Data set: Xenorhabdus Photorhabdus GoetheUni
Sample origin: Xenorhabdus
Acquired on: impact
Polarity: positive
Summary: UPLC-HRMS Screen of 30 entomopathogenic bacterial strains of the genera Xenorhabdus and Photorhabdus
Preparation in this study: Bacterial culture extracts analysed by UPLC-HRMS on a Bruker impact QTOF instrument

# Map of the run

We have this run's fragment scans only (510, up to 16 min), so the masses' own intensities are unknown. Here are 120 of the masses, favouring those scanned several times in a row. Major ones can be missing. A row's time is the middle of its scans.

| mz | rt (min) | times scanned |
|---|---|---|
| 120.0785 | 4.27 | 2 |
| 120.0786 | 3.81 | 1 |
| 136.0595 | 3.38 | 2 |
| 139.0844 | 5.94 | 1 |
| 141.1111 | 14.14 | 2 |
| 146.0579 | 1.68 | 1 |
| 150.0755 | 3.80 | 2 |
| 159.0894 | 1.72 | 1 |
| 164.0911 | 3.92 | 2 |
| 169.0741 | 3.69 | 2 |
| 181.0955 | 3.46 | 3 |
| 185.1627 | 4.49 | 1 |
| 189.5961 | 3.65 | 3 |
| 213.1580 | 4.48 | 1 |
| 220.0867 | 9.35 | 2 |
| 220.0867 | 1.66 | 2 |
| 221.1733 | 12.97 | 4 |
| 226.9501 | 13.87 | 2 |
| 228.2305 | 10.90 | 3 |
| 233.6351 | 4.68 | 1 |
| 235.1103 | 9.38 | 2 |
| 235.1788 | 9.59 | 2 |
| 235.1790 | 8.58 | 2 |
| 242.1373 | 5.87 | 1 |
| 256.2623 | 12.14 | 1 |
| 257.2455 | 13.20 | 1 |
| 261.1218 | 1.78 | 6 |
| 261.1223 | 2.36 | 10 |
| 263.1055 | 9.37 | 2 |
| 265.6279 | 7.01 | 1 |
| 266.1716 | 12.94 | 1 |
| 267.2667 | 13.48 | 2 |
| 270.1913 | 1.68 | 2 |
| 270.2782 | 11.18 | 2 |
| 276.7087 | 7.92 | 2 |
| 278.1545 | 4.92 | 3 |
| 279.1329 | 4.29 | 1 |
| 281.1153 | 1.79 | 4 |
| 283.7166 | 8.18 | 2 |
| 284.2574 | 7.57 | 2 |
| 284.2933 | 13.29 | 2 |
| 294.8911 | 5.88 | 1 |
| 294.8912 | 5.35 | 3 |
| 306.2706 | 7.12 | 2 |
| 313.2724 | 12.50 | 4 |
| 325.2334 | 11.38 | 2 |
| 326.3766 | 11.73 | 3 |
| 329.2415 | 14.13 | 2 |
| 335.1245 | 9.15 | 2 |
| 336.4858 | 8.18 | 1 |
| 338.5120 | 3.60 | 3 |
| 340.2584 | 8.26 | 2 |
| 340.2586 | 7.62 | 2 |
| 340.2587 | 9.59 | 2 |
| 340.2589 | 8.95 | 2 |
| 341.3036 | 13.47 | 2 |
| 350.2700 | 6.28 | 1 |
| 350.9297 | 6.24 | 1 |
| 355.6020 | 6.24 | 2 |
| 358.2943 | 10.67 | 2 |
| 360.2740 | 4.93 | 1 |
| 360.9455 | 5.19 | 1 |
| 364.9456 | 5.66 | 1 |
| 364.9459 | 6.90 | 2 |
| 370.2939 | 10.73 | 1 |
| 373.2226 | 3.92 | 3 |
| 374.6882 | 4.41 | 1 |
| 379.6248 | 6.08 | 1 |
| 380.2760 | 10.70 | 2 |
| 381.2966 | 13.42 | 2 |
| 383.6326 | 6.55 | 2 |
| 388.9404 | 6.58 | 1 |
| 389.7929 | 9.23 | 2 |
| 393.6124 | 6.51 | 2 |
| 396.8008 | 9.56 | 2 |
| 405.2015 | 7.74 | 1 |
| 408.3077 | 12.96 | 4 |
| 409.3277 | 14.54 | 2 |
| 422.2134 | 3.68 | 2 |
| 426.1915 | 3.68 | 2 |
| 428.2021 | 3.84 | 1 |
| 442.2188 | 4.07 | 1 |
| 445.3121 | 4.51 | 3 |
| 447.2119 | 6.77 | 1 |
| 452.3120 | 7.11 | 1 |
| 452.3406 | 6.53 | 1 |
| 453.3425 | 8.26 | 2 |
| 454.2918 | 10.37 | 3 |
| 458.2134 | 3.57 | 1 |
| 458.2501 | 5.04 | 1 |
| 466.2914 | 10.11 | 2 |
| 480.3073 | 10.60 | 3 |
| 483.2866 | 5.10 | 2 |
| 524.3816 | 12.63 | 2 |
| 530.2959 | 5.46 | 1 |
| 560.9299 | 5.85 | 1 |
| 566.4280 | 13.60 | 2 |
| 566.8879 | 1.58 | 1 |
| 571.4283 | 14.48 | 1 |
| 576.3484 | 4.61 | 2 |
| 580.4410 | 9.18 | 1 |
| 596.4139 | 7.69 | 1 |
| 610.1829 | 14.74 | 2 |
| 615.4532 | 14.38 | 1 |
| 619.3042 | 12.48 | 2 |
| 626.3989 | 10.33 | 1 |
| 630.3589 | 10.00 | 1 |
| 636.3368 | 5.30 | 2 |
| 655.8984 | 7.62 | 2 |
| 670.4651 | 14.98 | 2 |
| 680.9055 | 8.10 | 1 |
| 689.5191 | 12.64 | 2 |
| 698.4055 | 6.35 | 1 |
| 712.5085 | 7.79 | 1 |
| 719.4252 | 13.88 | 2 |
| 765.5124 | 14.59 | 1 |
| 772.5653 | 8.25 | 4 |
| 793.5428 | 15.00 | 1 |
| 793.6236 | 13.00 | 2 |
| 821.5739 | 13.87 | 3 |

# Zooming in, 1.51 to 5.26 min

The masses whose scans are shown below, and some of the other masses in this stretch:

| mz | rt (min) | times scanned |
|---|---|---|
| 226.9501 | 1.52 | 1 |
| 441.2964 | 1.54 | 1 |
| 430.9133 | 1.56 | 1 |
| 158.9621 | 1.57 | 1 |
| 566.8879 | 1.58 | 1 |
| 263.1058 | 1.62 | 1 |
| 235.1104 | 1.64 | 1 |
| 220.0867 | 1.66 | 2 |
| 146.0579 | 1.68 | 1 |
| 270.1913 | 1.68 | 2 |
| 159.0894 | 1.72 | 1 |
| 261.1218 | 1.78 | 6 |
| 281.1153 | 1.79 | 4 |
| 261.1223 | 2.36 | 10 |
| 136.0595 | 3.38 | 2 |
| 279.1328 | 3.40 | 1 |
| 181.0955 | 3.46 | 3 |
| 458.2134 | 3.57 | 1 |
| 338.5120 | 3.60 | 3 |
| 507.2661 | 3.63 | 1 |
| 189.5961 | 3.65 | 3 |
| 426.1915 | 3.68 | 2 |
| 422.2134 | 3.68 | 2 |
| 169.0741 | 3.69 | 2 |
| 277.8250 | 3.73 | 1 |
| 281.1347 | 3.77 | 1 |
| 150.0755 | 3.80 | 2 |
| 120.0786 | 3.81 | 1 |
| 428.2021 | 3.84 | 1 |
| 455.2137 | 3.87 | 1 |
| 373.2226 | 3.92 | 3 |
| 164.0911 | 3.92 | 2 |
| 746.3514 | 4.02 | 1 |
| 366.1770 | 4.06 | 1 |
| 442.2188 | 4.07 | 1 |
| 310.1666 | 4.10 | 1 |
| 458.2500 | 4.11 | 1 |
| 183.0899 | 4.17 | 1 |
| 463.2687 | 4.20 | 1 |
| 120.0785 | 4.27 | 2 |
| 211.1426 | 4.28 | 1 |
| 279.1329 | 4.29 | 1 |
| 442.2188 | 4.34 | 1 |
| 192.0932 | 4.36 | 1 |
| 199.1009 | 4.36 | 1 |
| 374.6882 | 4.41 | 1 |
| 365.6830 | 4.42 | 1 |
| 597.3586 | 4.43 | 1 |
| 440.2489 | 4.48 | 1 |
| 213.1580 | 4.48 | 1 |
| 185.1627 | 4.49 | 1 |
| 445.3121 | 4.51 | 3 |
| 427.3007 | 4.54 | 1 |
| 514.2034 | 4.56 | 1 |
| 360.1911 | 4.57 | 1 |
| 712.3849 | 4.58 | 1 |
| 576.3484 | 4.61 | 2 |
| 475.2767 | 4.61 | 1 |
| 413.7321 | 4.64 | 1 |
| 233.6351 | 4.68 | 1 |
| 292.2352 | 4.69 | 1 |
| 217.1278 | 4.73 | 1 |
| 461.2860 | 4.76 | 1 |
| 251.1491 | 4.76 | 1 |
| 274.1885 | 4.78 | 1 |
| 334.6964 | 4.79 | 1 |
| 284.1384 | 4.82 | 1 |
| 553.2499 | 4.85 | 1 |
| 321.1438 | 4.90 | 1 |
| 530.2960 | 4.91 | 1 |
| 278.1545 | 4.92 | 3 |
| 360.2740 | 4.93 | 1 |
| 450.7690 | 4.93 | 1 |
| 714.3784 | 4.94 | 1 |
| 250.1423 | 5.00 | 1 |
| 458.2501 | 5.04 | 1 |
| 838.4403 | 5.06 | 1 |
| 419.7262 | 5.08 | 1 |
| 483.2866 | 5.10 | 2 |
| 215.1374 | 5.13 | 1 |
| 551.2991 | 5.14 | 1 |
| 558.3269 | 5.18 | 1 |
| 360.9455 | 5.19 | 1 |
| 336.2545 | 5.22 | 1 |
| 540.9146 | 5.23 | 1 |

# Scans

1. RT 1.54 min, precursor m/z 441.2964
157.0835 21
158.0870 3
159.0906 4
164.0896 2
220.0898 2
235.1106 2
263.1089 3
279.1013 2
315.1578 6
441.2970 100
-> Ion formula probably C26H42NaO4+. The call may need more than this one scan.

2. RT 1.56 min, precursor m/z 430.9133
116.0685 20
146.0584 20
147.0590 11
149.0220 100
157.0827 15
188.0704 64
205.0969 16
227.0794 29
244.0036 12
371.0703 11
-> By mass alone: 116.0685 C5H10NO2+. No confident formula. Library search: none.

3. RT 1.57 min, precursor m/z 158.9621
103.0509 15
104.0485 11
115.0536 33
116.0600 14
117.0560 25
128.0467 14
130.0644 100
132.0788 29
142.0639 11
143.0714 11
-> No confident formula. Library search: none.

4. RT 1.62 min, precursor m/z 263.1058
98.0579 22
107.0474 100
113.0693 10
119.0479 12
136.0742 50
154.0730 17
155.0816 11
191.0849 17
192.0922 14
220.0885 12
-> Ion formula probably C18H15O2+. Another ion of the same compound would help confirm this.
Annotated peaks: 191.0849 = C15H11+; 119.0479 = C8H7O+; 107.0474 = C7H7O+

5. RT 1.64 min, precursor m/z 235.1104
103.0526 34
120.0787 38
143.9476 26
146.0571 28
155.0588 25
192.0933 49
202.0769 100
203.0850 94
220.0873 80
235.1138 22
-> Ion formula probably C17H15O+. Much of the strong signal is not assigned to this ion.

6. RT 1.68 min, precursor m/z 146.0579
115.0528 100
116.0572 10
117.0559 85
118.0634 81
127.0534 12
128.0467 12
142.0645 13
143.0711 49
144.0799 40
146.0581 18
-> Ion formula probably C9H8NO+. This scan alone may not settle the call.

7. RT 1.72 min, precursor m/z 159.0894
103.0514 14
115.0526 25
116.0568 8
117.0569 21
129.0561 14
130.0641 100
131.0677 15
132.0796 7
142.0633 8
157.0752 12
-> Ion formula probably C10H11N2+.
Annotated peaks: 142.0633 = C10H8N+; 132.0796 = C9H10N+; 130.0641 = C9H8N+; 115.0526 = C9H7+
Chance of each structure for C10H10N2 [M+H]+: 7% 1,5-Naphthalenediamine, Nc1cccc2c(N)cccc12; 5% Nicotyrine, Cn1cccc1-c1cccnc1; 88% not listed

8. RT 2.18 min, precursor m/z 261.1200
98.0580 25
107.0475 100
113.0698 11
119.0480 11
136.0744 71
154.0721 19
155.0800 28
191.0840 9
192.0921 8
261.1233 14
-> Likely cyclo(tyrosyl-prolyl), O=C1NC(Cc2ccc(O)cc2)C(=O)N2CCCC12 or a close isomer (C14H16N2O3, [M+H]+). Class: Carboxylic acids and derivatives.
Annotated peaks: 261.1233 = C14H17N2O3+ (precursor); 155.0800 = C7H11N2O2+; 136.0744 = C8H10NO+; 119.0480 = C8H7O+; 113.0698 = C5H9N2O+; 107.0475 = C7H7O+; 98.0580 = C5H8NO+

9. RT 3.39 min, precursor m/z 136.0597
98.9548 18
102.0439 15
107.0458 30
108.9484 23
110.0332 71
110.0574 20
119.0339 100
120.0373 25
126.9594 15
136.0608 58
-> Ion formula probably C4H10NO4+. This scan alone may not settle the call. Much of the strong signal is not assigned to this ion.

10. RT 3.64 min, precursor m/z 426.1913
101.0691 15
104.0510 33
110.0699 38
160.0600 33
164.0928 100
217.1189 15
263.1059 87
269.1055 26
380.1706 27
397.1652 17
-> By mass alone: 101.0691 C4H9N2O+. No confident formula. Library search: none.

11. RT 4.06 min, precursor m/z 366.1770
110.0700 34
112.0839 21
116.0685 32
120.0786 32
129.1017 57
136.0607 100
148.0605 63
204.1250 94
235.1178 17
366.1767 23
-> Precursor loses C6H10O5 to 204.1250. By mass alone: 116.0685 C5H10NO2+. Candidate ion formulas, none certain: C14H29N3O6P+ 0.13. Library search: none.

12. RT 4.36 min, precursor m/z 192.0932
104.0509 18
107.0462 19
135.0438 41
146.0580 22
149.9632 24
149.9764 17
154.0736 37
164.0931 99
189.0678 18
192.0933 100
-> No confident formula. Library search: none.

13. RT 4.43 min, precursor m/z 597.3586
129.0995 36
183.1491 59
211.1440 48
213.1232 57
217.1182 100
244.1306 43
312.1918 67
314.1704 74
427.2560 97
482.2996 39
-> Ion C28H49N6O8+, likely [M+H]+ of C28H48N6O8; structure open. Class: Polypeptides.
Annotated peaks: 427.2560 = C25H35N2O4+; 244.1306 = C15H18NO2+; 183.1491 = C10H19N2O+

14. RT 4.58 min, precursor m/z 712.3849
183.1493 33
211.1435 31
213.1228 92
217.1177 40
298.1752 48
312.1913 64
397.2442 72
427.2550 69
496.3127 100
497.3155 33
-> Ion C32H54N7O11+, likely [M+H]+ of C32H53N7O11; structure open.
Annotated peaks: 213.1228 = C10H17N2O3+; 211.1435 = C11H19N2O2+; 183.1493 = C10H19N2O+

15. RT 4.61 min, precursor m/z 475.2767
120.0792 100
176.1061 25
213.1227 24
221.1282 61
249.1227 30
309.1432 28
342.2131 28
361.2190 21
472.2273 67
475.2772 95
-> No confident formula. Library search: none.

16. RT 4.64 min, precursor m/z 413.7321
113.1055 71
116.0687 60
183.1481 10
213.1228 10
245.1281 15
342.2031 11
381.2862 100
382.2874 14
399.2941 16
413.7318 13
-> By mass alone: 116.0687 C5H10NO2+, 113.1055 C6H13N2+. No confident formula. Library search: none.

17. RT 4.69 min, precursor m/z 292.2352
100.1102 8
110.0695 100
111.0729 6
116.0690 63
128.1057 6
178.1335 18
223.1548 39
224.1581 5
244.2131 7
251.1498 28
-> By mass alone: 100.1102 C6H14N+. No confident formula. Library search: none.

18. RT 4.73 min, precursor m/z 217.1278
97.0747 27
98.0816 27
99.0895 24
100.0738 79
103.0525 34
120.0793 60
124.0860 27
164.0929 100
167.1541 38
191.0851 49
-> By mass alone: 99.0895 C5H11N2+. No confident formula. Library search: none.

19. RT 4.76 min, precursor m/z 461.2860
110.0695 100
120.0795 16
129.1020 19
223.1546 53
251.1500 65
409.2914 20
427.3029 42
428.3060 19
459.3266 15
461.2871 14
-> Ion formula probably C23H37N6O4+.
Annotated peaks: 461.2871 = C23H37N6O4+ (precursor); 120.0795 = C8H10N+; 110.0695 = C5H8N3+

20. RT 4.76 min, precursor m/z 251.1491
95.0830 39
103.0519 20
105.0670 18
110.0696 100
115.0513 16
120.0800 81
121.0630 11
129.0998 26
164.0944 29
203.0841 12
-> By mass alone: 120.0800 C8H10N+. Possible markers: 120.0800 (phenylalanine immonium). No confident formula. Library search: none.

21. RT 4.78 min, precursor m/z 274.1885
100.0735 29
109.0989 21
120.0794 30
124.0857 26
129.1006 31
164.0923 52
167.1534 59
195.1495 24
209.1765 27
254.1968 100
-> By mass alone: 167.1534 C10H19N2+. No confident formula. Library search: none.

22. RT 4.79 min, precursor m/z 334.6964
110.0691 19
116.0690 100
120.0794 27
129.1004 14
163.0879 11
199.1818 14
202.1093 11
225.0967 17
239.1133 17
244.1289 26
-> By mass alone: 116.0690 C5H10NO2+. No confident formula. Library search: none.

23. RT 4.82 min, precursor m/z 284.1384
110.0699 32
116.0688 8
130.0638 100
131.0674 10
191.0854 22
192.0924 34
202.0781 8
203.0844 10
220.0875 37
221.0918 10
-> Likely calcium adduct ion: CaC10H25N2O3Na+.

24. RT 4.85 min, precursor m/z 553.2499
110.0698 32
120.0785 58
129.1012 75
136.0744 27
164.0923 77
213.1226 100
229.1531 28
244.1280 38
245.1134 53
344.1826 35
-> No confident formula. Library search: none.

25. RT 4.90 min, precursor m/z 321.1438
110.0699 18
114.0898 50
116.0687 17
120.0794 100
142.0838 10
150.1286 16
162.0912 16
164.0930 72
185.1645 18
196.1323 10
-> Candidate ion formulas, none certain: C16H21N2O5+ 0.51. Top candidate: [M+H]+ of C16H20N2O5. Under C16H21N2O5+: assigned product ions: 196.1323 C11H18NO2+, 162.0912 C10H12NO+, 142.0838 C7H12NO2+, 120.0794 C8H10N+, 116.0687 C5H10NO2+, 114.0898 C6H12NO+. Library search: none.

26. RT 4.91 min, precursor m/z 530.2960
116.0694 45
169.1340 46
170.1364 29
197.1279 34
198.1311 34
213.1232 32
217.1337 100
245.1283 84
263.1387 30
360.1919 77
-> [M+H]+ of C27H39N5O6; a weak lead is CC(NC(=O)C(N)C(C)C)C(=O)N1CCCC1C(=O)NC(Cc1ccccc1)C(=O)N1CCCC1C(=O)O or something close to it. Class: Polypeptides. This scan alone may not settle the call.
Annotated peaks: 217.1337 = C13H17N2O+; 198.1311 = C8H16N5O+; 197.1279 = C10H17N2O2+; 116.0694 = C5H10NO2+
Chance of each structure for C27H39N5O6 [M+H]+: 35% CC(NC(=O)C(N)C(C)C)C(=O)N1CCCC1C(=O)NC(Cc1ccccc1)C(=O)N1CCCC1C(=O)O; 4% CC(NC(=O)C1CCCN1C(=O)C(N)Cc1ccccc1)C(=O)NC(C(=O)N1CCCC1C(=O)O)C(C)C (in silico); 61% not listed

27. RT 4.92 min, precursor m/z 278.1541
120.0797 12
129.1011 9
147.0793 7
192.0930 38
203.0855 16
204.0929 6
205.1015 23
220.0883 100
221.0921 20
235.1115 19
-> Likely calcium adduct ion: CaC15H26O2+.

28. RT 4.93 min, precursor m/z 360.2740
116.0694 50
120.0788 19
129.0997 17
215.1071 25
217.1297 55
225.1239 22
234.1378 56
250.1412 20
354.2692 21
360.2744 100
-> By mass alone: 116.0694 C5H10NO2+. No confident formula. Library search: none.

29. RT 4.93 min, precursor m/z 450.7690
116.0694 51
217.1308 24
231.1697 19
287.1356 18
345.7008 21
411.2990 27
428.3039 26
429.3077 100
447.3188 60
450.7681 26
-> By mass alone: 116.0694 C5H10NO2+. No confident formula. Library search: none.

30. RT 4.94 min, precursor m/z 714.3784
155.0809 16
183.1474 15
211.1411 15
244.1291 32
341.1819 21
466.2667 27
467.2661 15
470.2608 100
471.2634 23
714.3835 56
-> No confident formula. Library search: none.

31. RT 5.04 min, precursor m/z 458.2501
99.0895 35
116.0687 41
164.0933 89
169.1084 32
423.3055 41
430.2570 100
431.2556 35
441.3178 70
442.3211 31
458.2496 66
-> Ion formula probably C22H32N7O4+. This scan alone may not settle the call.
Annotated peaks: 458.2496 = C22H32N7O4+ (precursor); 430.2570 = C21H32N7O3+; 116.0687 = C5H10NO2+; 99.0895 = C5H11N2+

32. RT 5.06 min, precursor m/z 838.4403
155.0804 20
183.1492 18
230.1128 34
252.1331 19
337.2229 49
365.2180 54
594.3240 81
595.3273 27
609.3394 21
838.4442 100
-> [M+H]+ of C41H59N9O10; a weak lead is CCC(C)C(NC(=O)C1CCCN1C(=O)CNC(=O)C1CCCN1C(=O)C(Cc1ccccc1)NC(=O)C1CCCN1)C(=O)N1CCCC1C(=O)NC(CC(N)=O)C(=O)O or something close to it. Class: Peptidomimetics.
Annotated peaks: 838.4442 = C41H60N9O10+ (precursor); 183.1492 = C10H19N2O+; 155.0804 = C7H11N2O2+

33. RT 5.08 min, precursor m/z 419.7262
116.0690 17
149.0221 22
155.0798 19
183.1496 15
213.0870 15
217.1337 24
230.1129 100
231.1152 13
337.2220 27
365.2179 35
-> By mass alone: 116.0690 C5H10NO2+. No confident formula. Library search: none.

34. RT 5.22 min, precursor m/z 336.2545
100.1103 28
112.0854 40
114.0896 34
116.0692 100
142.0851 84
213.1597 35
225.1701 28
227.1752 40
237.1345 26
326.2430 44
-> Ion C20H34NO3+, likely [M+H]+ of C20H33NO3; structure open.
Annotated peaks: 227.1752 = C17H23+; 142.0851 = C7H12NO2+; 116.0692 = C5H10NO2+; 114.0896 = C6H12NO+; 100.1103 = C6H14N+
Chance of each structure for C20H33NO3 [M+H]+: 24% Oxeladin, CCN(CC)CCOCCOC(=O)C(CC)(CC)c1ccccc1; 6% CCCCCCCCCCCNC(Cc1ccc(O)cc1)C(=O)O; 70% not listed

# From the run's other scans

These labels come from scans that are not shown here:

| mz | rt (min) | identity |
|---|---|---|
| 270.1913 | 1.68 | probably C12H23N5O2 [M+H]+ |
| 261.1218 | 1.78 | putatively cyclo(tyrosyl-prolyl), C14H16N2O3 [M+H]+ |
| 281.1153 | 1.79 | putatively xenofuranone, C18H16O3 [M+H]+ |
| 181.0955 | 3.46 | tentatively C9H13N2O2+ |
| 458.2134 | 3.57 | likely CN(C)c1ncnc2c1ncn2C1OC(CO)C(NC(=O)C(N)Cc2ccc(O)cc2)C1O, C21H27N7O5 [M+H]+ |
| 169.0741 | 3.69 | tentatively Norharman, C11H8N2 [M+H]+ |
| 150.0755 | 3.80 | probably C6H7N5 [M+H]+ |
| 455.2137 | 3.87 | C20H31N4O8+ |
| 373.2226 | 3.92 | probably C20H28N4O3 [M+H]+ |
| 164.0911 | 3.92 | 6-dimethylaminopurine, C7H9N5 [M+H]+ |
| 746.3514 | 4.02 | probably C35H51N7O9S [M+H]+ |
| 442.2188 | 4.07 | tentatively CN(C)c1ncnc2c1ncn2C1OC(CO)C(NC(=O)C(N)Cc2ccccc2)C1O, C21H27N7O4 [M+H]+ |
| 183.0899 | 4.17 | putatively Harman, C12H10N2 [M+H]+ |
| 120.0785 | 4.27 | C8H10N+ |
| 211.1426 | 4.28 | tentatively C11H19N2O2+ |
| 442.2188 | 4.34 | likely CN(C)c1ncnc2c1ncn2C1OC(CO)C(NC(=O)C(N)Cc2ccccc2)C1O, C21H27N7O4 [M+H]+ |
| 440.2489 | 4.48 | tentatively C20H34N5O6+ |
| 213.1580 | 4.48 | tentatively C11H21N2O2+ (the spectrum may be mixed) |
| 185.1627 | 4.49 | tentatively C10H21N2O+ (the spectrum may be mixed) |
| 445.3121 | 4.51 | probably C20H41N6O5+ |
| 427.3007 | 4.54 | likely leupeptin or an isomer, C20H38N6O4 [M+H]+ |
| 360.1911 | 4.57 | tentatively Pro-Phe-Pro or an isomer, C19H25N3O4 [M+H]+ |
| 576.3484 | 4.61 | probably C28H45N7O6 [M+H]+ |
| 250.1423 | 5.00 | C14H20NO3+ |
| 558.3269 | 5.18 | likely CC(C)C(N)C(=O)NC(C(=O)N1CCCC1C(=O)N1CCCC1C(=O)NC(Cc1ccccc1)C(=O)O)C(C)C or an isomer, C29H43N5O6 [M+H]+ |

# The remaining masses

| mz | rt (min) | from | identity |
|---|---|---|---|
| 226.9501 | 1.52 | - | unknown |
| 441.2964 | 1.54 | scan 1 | tentatively C26H42NaO4+ |
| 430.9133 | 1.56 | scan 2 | unknown |
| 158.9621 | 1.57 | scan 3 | unknown |
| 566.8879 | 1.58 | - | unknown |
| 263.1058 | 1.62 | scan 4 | tentatively C18H15O2+ |
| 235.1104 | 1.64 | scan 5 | tentatively C17H15O+ (the spectrum may be mixed) |
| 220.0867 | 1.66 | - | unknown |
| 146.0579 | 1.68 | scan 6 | tentatively C9H8NO+ |
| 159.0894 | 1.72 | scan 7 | tentatively C10H11N2+ |
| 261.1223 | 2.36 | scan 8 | likely cyclo(tyrosyl-prolyl) or an isomer, C14H16N2O3 [M+H]+ |
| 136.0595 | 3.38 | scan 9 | tentatively C4H10NO4+ (the spectrum may be mixed) |
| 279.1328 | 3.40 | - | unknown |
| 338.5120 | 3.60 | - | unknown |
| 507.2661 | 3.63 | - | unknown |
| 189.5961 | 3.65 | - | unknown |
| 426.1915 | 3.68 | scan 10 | unknown |
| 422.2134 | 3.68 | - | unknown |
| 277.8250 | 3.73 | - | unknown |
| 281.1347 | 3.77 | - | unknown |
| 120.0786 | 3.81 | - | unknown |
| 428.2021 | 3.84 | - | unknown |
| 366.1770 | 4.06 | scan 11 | unknown |
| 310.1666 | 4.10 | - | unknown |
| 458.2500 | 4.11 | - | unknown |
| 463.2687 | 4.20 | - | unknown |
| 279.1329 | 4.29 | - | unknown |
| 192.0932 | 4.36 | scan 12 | unknown |
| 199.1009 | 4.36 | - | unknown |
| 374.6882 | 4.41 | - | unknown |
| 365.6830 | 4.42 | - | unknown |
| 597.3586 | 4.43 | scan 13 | probably C28H48N6O8 [M+H]+ |
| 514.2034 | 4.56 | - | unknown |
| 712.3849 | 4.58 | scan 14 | probably C32H53N7O11 [M+H]+ |
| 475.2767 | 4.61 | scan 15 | unknown |
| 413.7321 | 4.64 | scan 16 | unknown |
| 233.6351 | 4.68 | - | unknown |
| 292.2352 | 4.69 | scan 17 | unknown |
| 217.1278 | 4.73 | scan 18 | unknown |
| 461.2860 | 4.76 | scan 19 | tentatively C23H37N6O4+ |
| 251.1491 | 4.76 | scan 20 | unknown |
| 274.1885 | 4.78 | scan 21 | unknown |
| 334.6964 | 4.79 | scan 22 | unknown |
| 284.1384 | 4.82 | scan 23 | probably a calcium adduct ion |
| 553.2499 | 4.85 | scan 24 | unknown |
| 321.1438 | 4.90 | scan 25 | unknown |
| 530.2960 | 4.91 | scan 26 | tentatively CC(NC(=O)C(N)C(C)C)C(=O)N1CCCC1C(=O)NC(Cc1ccccc1)C(=O)N1CCCC1C(=O)O or an isomer, C27H39N5O6 [M+H]+ |
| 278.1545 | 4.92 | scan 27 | probably a calcium adduct ion |
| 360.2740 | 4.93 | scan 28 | unknown |
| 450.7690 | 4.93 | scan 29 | unknown |
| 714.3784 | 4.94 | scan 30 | unknown |
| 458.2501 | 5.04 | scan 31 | tentatively C22H32N7O4+ |
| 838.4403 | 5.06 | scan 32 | tentatively CCC(C)C(NC(=O)C1CCCN1C(=O)CNC(=O)C1CCCN1C(=O)C(Cc1ccccc1)NC(=O)C1CCCN1)C(=O)N1CCCC1C(=O)NC(CC(N)=O)C(=O)O or an isomer, C41H59N9O10 [M+H]+ |
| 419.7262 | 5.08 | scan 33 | unknown |
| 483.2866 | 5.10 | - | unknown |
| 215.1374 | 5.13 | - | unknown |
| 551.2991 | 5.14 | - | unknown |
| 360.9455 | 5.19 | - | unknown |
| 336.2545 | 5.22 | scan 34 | probably C20H33NO3 [M+H]+ |
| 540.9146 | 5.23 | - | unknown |